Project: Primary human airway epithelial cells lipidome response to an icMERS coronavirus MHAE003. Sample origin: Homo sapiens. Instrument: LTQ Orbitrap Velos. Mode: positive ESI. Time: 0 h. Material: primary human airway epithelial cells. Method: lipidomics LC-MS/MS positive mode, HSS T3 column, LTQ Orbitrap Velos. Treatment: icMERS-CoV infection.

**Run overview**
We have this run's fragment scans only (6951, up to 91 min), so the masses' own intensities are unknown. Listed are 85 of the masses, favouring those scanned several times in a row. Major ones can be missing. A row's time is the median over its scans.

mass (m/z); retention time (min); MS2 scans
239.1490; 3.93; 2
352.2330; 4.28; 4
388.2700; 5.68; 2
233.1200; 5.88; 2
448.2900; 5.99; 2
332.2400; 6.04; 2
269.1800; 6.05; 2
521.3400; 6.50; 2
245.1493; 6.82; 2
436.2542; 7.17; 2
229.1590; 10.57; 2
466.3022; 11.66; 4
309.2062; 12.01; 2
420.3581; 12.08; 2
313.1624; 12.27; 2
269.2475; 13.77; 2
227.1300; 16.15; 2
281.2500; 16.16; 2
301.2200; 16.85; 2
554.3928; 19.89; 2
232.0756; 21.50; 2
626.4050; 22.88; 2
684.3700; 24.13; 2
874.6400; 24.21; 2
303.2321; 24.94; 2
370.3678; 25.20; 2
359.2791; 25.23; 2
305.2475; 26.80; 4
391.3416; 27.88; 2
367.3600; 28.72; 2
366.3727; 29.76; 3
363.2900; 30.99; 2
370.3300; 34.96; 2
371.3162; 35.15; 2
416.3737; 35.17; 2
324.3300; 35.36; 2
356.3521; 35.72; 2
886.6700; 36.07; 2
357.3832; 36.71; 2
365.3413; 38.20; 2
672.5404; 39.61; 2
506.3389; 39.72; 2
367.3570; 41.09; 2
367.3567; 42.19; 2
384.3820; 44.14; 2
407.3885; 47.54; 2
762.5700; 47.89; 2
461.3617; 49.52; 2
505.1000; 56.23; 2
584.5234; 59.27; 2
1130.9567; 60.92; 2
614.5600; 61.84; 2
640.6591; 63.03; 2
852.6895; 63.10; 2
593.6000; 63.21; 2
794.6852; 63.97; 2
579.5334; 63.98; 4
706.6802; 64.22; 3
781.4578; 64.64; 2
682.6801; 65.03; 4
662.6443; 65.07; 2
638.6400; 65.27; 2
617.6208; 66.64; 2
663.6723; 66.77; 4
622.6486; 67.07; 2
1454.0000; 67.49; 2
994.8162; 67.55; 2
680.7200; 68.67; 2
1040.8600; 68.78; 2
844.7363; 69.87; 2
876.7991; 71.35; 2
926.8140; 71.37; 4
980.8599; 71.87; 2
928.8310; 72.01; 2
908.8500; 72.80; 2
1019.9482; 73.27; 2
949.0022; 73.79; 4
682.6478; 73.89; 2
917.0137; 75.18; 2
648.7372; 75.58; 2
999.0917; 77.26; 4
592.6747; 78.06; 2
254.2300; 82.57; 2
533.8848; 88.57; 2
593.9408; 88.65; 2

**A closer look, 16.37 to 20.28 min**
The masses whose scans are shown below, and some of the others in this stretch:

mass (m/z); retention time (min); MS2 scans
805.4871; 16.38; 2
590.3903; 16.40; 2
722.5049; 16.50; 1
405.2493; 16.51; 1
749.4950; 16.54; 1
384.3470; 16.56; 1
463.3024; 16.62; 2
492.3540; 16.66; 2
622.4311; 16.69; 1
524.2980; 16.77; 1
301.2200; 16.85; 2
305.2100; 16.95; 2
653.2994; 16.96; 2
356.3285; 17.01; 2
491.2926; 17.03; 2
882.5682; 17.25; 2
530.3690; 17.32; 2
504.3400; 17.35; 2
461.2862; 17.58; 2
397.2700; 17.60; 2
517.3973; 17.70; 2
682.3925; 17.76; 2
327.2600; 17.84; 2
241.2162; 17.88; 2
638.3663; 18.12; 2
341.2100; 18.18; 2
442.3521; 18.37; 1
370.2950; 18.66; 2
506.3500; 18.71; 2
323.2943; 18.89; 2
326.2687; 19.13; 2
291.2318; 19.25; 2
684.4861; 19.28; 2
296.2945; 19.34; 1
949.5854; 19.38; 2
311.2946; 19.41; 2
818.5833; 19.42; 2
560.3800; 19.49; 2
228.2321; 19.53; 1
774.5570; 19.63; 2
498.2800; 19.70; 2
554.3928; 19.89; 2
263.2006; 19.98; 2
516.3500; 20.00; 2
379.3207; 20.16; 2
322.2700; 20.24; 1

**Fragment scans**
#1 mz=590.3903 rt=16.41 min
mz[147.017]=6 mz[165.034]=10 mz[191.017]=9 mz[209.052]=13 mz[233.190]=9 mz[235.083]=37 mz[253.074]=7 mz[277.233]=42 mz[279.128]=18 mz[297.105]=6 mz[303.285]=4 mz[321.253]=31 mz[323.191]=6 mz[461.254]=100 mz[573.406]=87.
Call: Ion formula C30H56NO10+; adduct and structure open. A better scan would help confirm this. Much of the strong signal is not assigned to this ion.

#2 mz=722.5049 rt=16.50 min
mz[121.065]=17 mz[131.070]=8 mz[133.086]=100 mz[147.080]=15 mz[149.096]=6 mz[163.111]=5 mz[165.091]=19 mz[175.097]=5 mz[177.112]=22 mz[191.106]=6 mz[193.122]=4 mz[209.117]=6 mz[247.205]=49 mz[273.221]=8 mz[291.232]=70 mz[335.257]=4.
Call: [M+NH4]+ of C37H68O12; a weak lead is CCCCCCCCCc1ccc(OCCOCCOCCOCCOCCOCCOCCOCCOCCOCCOCCO)cc1 or something close to it. Confidence 0.53. Class: Phenol ethers.
Fragment ions: 121.065 C8H9O+; 131.070 C6H11O3+; 133.086 C6H13O3+; 147.080 C10H11O+; 149.096 C10H13O+; 163.111 C11H15O+; 165.091 C10H13O2+; 175.097 C8H15O4+; 177.112 C8H17O4+; 191.106 C12H15O2+; 193.122 C12H17O2+; 209.117 C12H17O3+; 247.205 C17H27O+; 273.221 C19H29O+; 291.232 C19H31O2+; 335.257 C21H35O3+
Structure candidates for C37H68O12 [M+NH4]+, most likely first: CCCCCCCCCc1ccc(OCCOCCOCCOCCOCCOCCOCCOCCOCCOCCOCCO)cc1 (0.39); CCCCCCC(C)(C)c1ccc(OCCOCCOCCOCCOCCOCCOCCOCCOCCOCCOCCO)cc1 (0.05); CCC(C)CCC(CC)c1ccc(OCCOCCOCCOCCOCCOCCOCCOCCOCCOCCOCCO)cc1 (0.05); CCCCCC(C)(CC)c1ccc(OCCOCCOCCOCCOCCOCCOCCOCCOCCOCCOCCO)cc1 (0.04); not listed (0.47)

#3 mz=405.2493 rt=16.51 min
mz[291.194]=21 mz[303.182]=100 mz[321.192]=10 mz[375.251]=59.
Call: Ranked ion formulas (unconfirmed): C21H33N4O4+ 0.10. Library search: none.

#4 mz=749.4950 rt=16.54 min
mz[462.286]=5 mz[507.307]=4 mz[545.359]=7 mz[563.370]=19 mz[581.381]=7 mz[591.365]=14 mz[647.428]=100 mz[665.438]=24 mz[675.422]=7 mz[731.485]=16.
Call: Losses from the precursor: H2O to 731.485. Ranked ion formulas (unconfirmed): C41H69N2O10+ 0.31. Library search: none.

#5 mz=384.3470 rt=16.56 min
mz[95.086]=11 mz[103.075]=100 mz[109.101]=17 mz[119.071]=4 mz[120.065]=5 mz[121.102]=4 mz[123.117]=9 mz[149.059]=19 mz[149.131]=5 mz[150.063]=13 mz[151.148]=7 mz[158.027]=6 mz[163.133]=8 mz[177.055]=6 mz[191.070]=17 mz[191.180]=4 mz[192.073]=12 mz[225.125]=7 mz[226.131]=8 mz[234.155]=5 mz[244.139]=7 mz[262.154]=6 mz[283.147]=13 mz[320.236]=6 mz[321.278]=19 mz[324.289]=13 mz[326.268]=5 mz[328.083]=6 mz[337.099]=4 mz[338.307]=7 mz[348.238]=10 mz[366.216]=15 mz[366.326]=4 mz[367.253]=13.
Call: Ion formula probably C23H46NO3+. A better scan would help confirm this. Confidence 0.73.
Fragment ions: 95.086 C7H11+; 103.075 C5H11O2+; 109.101 C8H13+; 119.071 C5H11O3+; 120.065 C4H10NO3+; 123.117 C9H15+; 151.148 C11H19+; 163.133 C8H19O3+; 191.180 C14H23+; 321.278 C21H37O2+; 324.289 C20H38NO2+; 326.268 C19H36NO3+; 338.307 C21H40NO2+
Structure candidates for C23H45NO3 [M+H]+, most likely first: Serinolamide A, CCCCCCCCCCCCCC=CCCC(=O)N(C)C(CO)COC (0.28); not listed (0.72)

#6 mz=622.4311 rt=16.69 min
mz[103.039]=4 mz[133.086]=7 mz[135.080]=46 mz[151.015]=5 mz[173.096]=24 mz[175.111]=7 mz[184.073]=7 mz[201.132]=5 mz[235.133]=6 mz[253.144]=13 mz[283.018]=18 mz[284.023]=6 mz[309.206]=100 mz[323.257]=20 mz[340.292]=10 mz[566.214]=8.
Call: C35H60NO8+; most likely C35H56O8 as [M+NH4]+. No structure assigned. Confidence 0.89.
Fragment ions: 103.039 C4H7O3+; 135.080 C9H11O+; 173.096 C12H13O+; 175.111 C12H15O+; 235.133 C14H19O3+; 253.144 C14H21O4+; 309.206 C18H29O4+; 323.257 C20H35O3+

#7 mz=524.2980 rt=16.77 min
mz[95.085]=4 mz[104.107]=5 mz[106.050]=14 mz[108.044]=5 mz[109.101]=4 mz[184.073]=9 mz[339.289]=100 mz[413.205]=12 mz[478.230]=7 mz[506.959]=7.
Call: C24H47NO9P+; most likely C24H46NO9P as [M+H]+. No structure assigned. Confidence 0.99. Class: Glycerophospholipids.
Fragment ions: 95.085 C7H11+; 104.107 C5H14NO+; 106.050 C3H8NO3+; 108.044 C6H6NO+; 109.101 C8H13+; 184.073 C5H15NO4P+; 339.289 C21H39O3+

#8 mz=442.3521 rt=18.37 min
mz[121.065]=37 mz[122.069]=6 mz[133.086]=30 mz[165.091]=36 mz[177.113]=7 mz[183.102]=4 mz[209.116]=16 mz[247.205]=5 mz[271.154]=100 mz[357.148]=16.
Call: C25H48NO5+; most likely C25H44O5 as [M+NH4]+. No structure assigned. Confidence 0.92.
Fragment ions: 121.065 C8H9O+; 165.091 C10H13O2+; 183.102 C10H15O3+; 209.116 C12H17O3+; 271.154 C14H23O5+

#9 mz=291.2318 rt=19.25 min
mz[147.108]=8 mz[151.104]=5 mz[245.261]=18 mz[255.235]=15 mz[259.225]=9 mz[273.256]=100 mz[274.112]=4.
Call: Ion formula C19H31O2+; adduct and structure open. A better scan would help confirm this. Much of the strong signal is not assigned to this ion.

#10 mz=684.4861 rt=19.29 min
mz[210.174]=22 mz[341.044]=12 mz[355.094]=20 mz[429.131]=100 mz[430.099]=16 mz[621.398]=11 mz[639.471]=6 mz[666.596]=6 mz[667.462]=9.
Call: Likely siloxane background ion. A better scan would help confirm this. Confidence 0.93.

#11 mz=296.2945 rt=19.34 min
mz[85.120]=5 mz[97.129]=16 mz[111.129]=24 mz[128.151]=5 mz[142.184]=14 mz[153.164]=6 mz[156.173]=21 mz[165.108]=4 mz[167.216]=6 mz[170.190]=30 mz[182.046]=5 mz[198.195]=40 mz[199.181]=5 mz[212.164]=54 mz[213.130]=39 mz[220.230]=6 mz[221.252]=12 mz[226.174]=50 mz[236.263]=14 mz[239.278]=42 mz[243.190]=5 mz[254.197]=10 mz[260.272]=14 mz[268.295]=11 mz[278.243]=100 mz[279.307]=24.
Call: Ion formula probably C19H38NO+. Much of the strong signal is not assigned to this ion.

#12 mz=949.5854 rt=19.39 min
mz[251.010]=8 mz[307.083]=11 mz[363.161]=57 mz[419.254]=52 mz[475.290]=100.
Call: Ion formula probably C56H87O8P2+. A better scan would help confirm this. Confidence 0.74.
Fragment ions: 363.161 C23H23O4+
Structure candidates for C28H43O4P [2M+H]+, most likely first: bis(2,4-ditert-butylphenyl) hydrogen phosphate, CC(C)(C)c1ccc(OP(=O)(O)Oc2ccc(C(C)(C)C)cc2C(C)(C)C)c(C(C)(C)C)c1 (0.29); bis(2,6-ditert-butylphenyl) hydrogen phosphate, CC(C)(C)c1cccc(C(C)(C)C)c1OP(=O)(O)Oc1c(C(C)(C)C)cccc1C(C)(C)C (0.03); not listed (0.68)

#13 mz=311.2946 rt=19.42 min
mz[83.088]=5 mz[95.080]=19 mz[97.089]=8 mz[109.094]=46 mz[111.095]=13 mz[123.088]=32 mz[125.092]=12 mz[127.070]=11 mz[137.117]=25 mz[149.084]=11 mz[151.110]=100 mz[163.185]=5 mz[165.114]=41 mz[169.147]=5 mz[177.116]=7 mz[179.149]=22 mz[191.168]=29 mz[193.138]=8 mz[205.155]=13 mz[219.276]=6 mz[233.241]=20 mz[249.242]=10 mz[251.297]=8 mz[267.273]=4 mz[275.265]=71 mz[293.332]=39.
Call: Ion formula probably C20H39O2+. Much of the strong signal is not assigned to this ion.

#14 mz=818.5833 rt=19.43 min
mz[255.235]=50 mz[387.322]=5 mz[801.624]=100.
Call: Ion formula C40H84NO15+; adduct and structure open. A better scan would help confirm this. Much of the strong signal is not assigned to this ion.

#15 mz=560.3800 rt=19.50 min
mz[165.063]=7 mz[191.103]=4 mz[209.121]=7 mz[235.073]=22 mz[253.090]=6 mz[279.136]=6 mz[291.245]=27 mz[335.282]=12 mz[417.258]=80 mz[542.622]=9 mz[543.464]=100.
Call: Ion formula probably C29H54NO9+. A better scan would help confirm this. Much of the strong signal is not assigned to this ion.

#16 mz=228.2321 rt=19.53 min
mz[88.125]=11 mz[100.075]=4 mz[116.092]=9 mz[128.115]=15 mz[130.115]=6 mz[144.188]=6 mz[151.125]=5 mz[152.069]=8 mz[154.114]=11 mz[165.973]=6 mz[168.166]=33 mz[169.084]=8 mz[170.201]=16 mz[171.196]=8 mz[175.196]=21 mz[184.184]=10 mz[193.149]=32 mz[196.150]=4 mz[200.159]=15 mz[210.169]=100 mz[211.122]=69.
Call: Ion formula probably C14H30NO+. A better scan would help confirm this. Much of the strong signal is not assigned to this ion.

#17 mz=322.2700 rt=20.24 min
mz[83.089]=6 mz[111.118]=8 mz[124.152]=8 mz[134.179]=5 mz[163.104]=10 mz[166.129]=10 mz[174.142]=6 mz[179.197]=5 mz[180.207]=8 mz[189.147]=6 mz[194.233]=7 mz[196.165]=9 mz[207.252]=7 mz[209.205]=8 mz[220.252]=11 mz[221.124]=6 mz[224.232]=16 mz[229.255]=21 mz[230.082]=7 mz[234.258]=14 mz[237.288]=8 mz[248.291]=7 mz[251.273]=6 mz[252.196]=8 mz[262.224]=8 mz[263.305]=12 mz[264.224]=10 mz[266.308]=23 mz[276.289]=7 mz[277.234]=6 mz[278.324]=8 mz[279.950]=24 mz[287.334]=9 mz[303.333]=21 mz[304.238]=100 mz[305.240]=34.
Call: Ion formula probably C18H37NNaO2+. This ion alone may not settle the call.

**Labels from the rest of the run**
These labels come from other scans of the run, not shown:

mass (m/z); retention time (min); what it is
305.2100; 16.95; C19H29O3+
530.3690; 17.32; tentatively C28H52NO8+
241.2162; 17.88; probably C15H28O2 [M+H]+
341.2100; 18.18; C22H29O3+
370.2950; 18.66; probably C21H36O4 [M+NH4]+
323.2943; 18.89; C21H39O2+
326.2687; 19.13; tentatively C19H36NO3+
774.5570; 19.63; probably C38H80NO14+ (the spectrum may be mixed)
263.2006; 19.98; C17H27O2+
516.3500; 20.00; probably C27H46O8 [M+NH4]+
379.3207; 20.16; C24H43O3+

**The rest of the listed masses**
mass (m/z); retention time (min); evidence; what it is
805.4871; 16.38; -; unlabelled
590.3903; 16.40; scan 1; probably C30H56NO10+ (the spectrum may be mixed), in a PEG-type series, so probably a contaminant
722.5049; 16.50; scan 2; tentatively CCCCCCCCCc1ccc(OCCOCCOCCOCCOCCOCCOCCOCCOCCOCCOCCO)cc1 or an isomer, C37H68O12 [M+NH4]+, usually a lab contaminant
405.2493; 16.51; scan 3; unlabelled
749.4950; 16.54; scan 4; unlabelled
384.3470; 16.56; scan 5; tentatively C23H46NO3+
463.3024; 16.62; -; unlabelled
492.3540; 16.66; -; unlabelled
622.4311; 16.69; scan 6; probably C35H56O8 [M+NH4]+
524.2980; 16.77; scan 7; probably C24H46NO9P [M+H]+
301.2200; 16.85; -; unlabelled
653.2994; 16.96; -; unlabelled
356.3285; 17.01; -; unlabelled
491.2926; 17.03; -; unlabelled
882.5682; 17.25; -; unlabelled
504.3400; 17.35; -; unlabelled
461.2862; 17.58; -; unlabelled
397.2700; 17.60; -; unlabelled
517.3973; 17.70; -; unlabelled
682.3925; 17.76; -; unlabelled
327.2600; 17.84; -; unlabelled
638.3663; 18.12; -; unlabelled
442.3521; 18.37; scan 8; probably C25H44O5 [M+NH4]+
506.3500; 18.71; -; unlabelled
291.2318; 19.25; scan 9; probably C19H31O2+ (the spectrum may be mixed)
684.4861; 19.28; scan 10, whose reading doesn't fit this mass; unlabelled
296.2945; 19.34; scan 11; tentatively C19H38NO+ (the spectrum may be mixed)
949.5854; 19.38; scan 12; tentatively C56H87O8P2+
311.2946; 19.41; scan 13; tentatively C20H39O2+ (the spectrum may be mixed)
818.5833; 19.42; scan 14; probably C40H84NO15+ (the spectrum may be mixed)
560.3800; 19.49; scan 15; tentatively C29H54NO9+ (the spectrum may be mixed)
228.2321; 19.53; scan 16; tentatively C14H30NO+ (the spectrum may be mixed)
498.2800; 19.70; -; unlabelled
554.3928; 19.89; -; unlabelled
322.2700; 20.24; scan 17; tentatively C18H37NNaO2+